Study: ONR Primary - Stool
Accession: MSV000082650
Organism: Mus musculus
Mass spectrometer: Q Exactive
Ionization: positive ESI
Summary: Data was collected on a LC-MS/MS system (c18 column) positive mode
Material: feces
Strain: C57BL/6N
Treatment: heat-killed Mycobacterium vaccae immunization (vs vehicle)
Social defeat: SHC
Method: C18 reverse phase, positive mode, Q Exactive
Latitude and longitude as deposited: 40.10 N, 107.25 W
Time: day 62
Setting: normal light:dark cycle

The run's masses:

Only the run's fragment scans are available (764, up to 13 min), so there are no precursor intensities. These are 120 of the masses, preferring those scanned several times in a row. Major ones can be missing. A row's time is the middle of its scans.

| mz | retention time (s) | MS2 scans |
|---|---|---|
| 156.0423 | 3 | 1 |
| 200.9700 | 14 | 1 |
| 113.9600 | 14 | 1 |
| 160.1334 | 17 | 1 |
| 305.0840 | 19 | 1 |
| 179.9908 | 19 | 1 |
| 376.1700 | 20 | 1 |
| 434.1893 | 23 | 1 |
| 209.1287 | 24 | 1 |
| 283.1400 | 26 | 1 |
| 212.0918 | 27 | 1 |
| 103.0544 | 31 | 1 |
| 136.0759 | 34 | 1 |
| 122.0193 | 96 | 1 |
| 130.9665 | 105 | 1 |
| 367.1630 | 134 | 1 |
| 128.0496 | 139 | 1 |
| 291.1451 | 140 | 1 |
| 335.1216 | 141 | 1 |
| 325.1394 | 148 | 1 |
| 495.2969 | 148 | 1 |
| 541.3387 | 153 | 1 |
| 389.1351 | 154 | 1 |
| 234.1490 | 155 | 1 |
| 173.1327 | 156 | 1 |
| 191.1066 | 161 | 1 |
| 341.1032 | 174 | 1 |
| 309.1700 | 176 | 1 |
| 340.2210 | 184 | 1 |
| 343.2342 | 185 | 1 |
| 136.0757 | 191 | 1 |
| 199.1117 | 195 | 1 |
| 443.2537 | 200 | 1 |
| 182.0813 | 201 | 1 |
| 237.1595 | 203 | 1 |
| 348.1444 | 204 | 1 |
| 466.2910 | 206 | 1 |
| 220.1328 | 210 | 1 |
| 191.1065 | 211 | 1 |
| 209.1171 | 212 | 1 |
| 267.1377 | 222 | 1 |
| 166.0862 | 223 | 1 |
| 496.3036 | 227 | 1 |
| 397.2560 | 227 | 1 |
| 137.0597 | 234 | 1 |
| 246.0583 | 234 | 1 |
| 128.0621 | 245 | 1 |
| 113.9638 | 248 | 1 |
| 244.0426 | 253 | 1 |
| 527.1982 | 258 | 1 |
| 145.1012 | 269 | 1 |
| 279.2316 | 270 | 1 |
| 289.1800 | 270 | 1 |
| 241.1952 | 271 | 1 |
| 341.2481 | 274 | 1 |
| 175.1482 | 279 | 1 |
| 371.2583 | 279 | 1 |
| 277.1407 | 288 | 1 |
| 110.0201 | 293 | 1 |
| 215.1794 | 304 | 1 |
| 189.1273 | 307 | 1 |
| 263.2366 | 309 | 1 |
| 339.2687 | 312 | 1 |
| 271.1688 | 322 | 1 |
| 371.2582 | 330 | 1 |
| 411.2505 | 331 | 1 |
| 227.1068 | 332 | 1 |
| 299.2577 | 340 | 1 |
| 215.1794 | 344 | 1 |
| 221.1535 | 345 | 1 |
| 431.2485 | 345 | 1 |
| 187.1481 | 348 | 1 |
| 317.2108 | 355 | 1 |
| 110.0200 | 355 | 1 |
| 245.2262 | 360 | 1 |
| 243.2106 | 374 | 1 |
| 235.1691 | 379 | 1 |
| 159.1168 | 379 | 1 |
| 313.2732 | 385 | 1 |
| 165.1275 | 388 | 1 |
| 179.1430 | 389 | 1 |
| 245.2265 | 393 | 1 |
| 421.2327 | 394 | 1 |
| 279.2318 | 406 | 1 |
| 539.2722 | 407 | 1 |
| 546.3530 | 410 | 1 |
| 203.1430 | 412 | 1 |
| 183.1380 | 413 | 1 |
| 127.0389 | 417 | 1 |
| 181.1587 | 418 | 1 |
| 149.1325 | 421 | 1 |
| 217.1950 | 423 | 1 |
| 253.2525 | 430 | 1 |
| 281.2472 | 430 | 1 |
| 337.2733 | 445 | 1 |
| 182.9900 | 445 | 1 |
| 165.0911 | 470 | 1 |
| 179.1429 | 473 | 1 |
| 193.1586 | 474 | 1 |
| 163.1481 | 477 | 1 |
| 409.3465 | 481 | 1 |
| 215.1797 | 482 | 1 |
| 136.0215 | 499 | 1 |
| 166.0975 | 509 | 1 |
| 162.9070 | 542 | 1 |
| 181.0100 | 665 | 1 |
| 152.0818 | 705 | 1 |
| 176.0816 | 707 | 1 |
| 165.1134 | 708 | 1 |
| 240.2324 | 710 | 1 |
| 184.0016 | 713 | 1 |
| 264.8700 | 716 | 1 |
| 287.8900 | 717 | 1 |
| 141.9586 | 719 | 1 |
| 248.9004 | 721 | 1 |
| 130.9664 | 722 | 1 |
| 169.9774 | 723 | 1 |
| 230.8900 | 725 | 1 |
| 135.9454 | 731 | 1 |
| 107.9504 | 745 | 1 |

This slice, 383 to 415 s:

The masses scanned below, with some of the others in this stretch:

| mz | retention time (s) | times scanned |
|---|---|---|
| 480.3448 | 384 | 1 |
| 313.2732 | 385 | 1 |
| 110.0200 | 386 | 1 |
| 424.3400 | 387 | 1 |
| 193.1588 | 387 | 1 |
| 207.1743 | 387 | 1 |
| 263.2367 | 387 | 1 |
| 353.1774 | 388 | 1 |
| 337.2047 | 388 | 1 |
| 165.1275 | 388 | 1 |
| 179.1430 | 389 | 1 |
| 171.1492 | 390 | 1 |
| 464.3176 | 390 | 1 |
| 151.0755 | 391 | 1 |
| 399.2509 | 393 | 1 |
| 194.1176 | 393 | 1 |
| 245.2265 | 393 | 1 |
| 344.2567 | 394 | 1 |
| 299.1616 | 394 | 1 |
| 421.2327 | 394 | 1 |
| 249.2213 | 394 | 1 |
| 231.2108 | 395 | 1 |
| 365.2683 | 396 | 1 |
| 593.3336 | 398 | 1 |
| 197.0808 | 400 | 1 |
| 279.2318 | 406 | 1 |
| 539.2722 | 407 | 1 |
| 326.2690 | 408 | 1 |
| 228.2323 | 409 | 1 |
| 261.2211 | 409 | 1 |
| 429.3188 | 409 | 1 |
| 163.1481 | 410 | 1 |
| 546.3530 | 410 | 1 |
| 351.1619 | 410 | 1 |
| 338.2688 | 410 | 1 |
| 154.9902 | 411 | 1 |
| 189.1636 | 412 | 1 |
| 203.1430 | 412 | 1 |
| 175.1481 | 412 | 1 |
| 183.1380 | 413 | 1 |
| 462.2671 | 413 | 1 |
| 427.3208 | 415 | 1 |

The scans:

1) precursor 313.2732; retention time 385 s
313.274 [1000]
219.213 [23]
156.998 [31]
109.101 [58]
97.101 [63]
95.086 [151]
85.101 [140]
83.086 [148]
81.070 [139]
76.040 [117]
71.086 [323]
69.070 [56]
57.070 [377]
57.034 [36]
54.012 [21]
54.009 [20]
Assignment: Assigned product ions: 95.086 C7H11+, 83.086 C6H11+, 71.086 C5H11+, 57.070 C4H9+. Probably MG 16:0, C19H38O4, as [M+H-H2O]+. Estimated probability 0.82.

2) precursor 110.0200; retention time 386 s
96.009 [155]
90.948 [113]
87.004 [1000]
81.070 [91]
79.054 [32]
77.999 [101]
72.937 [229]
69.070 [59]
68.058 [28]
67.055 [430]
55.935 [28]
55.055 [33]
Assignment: Unassigned.

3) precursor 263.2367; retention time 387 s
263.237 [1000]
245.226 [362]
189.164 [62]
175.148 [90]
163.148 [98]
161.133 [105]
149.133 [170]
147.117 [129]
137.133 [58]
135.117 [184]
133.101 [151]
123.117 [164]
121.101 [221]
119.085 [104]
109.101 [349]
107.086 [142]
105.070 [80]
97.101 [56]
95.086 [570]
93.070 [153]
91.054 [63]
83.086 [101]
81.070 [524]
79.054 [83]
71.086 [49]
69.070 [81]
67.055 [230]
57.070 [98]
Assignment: Losses from the precursor: H2O to 245.226. Peaks explained: 95.086 C7H11+, 81.070 C6H9+. Ion formula C18H31O+; adduct and structure open. Estimated probability 1.00. Class: Fatty Acyls.

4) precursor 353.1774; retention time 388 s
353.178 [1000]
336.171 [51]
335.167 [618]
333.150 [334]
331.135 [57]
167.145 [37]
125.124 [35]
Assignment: Losses from the precursor: H2O to 335.167. Ion C20H22FN4O+, likely [M+H]+ of C20H21FN4O; structure open. This scan alone may not settle the call. Estimated probability 0.72.

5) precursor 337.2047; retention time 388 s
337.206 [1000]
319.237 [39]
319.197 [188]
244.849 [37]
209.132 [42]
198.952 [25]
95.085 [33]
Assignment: By mass alone: 95.085 C7H11+. Candidate ion formulas, none certain: C17H29N4OS+, score 0.40.

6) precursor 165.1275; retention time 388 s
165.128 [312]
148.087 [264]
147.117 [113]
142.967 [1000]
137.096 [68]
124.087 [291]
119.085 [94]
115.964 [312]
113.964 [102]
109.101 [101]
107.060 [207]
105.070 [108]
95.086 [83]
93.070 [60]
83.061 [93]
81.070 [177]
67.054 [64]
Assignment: Losses from the precursor: H2O to 147.117. Ion formula C11H17O+; adduct and structure open. This scan alone may not settle the call.

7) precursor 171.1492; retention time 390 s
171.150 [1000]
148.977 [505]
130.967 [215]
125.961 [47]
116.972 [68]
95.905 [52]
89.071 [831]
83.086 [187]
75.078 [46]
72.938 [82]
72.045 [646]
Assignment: Tentatively 3-Cyclohexyl-1,1-dimethylurea, CN(C)C(=O)NC1CCCCC1 (C9H18N2O, [M+H]+). Estimated probability 0.58.
Ranked candidates for C9H18N2O [M+H]+:
  3-Cyclohexyl-1,1-dimethylurea, CN(C)C(=O)NC1CCCCC1, p=0.58
  none of these, p=0.42

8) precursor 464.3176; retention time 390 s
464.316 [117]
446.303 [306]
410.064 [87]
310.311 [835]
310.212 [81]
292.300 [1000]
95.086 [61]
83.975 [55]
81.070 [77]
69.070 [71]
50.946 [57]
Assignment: By mass alone: 95.086 C7H11+, 81.070 C6H9+, 69.070 C5H9+.

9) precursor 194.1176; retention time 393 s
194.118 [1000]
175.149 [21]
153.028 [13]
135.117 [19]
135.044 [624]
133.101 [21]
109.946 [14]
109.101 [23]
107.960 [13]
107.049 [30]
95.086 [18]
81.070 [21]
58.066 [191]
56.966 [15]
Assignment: Losses from the precursor: C3H9N to 135.044. Tentatively (4-carboxyphenyl)methyl-trimethylazanium, C[N+](C)(C)Cc1ccc(C(=O)O)cc1 (C11H16NO2, [M]+). Estimated probability 0.57.
Ranked candidates for C11H16NO2 [M]+:
  (4-carboxyphenyl)methyl-trimethylazanium, C[N+](C)(C)Cc1ccc(C(=O)O)cc1, p=0.57
  (3-carboxyphenyl)methyl-trimethylazanium, C[N+](C)(C)Cc1cccc(C(=O)O)c1, p=0.06
  none of these, p=0.37

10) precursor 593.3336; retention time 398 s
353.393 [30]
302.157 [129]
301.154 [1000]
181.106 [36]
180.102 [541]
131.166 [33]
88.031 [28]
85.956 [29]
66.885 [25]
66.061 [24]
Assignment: Ion C33H45N4O6+, likely [M+H]+ of C33H44N4O6; structure open. Estimated probability 0.99. Class: Tetrapyrroles and derivatives.
Ranked candidates for C33H44N4O6 [M+H]+:
  Urobilinogen, CCC1=C(C)C(Cc2[nH]c(Cc3[nH]c(CC4NC(=O)C(C)=C4CC)c(C)c3CCC(=O)O)c(CCC(=O)O)c2C)NC1=O, p=0.45
  none of these, p=0.55

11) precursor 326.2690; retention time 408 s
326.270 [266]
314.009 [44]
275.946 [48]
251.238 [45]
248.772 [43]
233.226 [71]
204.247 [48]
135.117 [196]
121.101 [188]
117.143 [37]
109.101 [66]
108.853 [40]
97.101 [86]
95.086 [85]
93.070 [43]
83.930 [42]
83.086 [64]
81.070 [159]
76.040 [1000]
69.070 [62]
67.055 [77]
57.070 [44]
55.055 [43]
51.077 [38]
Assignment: Probably FA 17:1 amide of glycine, C19H35NO3, as [M+H]+. Estimated probability 0.74.

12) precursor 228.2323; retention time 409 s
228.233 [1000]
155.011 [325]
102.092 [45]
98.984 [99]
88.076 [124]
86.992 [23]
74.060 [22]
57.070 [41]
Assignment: Fragment formulas: 102.092 C5H12NO+, 88.076 C4H10NO+, 74.060 C3H8NO+, 57.070 C4H9+. Ion formula C14H30NO+; adduct and structure open.

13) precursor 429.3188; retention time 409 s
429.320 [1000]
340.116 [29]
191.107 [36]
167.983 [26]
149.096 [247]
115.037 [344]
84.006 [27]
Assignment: Ion formula C22H46NaO6+; adduct and structure open. This scan alone may not settle the call. Estimated probability 0.95.

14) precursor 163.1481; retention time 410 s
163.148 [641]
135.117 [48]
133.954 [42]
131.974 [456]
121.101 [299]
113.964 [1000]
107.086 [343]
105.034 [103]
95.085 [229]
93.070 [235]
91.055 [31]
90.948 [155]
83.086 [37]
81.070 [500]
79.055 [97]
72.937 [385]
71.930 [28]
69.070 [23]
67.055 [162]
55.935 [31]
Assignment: Losses from the precursor: C3H6 to 121.101, C4H8 to 107.086, C5H8 to 95.085. Ion formula C12H19+; adduct and structure open. This scan alone may not settle the call.

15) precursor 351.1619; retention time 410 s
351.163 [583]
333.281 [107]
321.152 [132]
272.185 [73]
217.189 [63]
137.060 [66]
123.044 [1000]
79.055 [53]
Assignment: Losses from the precursor: CH2O to 321.152. By mass alone: 123.044 C7H7O2+, 79.055 C6H7+. Candidate ion formulas, none certain: C19H27O4S+, score 0.26.

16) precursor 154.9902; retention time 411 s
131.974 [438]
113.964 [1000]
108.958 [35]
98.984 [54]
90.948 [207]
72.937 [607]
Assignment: Reads as inorganic or metal-containing ion. Estimated probability 0.80.

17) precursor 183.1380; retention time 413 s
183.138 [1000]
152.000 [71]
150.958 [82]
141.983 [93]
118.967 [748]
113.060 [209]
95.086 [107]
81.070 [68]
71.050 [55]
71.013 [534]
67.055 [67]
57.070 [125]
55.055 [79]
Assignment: Assigned ions: 113.060 C6H9O2+, 71.013 C3H3O2+, 57.070 C4H9+. Ion C11H19O2+, likely [M+H]+ of C11H18O2; structure open. Estimated probability 0.86.
Ranked candidates for C11H18O2 [M+H]+:
  2-hexyl-2,3-dihydropyran-4-one, CCCCCCC1CC(=O)C=CO1, p=0.06
  4-hexyl-3-hydroxycyclopent-2-en-1-one, CCCCCCC1CC(=O)C=C1O, p=0.04
  none of these, p=0.90

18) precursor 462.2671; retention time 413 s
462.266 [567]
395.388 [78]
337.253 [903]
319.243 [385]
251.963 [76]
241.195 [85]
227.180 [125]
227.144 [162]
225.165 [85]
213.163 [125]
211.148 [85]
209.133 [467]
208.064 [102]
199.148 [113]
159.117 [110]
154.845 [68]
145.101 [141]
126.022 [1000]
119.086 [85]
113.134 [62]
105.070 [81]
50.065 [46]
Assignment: Best ion formula, uncertain: C26H40NO4S+. Estimated probability 0.64.

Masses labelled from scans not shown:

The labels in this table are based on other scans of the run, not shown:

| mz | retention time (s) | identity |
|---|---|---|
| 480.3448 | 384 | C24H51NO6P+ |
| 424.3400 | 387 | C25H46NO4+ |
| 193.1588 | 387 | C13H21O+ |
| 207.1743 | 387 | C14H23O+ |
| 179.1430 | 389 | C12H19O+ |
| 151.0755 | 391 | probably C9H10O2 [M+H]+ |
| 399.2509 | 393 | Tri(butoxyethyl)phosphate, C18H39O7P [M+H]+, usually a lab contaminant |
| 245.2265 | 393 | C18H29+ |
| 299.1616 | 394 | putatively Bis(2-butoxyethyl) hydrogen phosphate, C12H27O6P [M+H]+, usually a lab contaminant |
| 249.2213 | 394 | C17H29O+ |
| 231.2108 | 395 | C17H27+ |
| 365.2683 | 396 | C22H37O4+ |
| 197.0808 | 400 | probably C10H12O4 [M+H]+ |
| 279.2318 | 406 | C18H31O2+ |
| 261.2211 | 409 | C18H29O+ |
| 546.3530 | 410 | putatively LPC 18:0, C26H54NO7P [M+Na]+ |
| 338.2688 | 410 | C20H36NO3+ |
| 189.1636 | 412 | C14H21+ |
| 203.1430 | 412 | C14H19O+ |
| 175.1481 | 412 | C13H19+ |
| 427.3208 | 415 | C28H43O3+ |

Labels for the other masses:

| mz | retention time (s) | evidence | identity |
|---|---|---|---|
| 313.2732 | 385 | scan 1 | likely MG 16:0, C19H38O4 [M+H-H2O]+ |
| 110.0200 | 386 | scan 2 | not assigned |
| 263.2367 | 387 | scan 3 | C18H31O+ |
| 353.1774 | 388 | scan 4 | probably C20H21FN4O [M+H]+ |
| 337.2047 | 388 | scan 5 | not assigned |
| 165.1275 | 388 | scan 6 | probably C11H17O+ |
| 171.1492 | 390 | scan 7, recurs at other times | tentatively 3-Cyclohexyl-1,1-dimethylurea, C9H18N2O [M+H]+ (perhaps background, or a peak's tail) |
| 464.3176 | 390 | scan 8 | not assigned |
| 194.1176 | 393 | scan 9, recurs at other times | tentatively (4-carboxyphenyl)methyl-trimethylazanium, C11H16NO2 [M]+, usually a lab contaminant (perhaps background, or a peak's tail) |
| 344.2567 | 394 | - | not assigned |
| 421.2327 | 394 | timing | probably [M+Na]+ of the molecule that gives 399.2509 (Tri(butoxyethyl)phosphate), usually a lab contaminant |
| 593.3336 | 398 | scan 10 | probably C33H44N4O6 [M+H]+ |
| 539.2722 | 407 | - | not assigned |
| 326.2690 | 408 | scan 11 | likely FA 17:1 amide of glycine, C19H35NO3 [M+H]+ |
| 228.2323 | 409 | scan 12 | probably C14H30NO+ |
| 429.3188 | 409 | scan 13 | probably C22H46NaO6+ |
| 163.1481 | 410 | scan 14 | probably C12H19+ |
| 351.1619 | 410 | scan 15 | not assigned |
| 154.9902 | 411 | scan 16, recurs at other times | probably an inorganic or metal-containing ion (perhaps background, or a peak's tail) |
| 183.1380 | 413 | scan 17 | probably C11H18O2 [M+H]+ |
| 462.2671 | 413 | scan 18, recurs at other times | tentatively C26H40NO4S+ (perhaps background, or a peak's tail) |

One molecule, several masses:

- At 393 s, 2 masses probably come from one molecule, Tri(butoxyethyl)phosphate (C18H39O7P), usually a lab contaminant: 399.2509 [M+H]+ and 421.2327 [M+Na]+.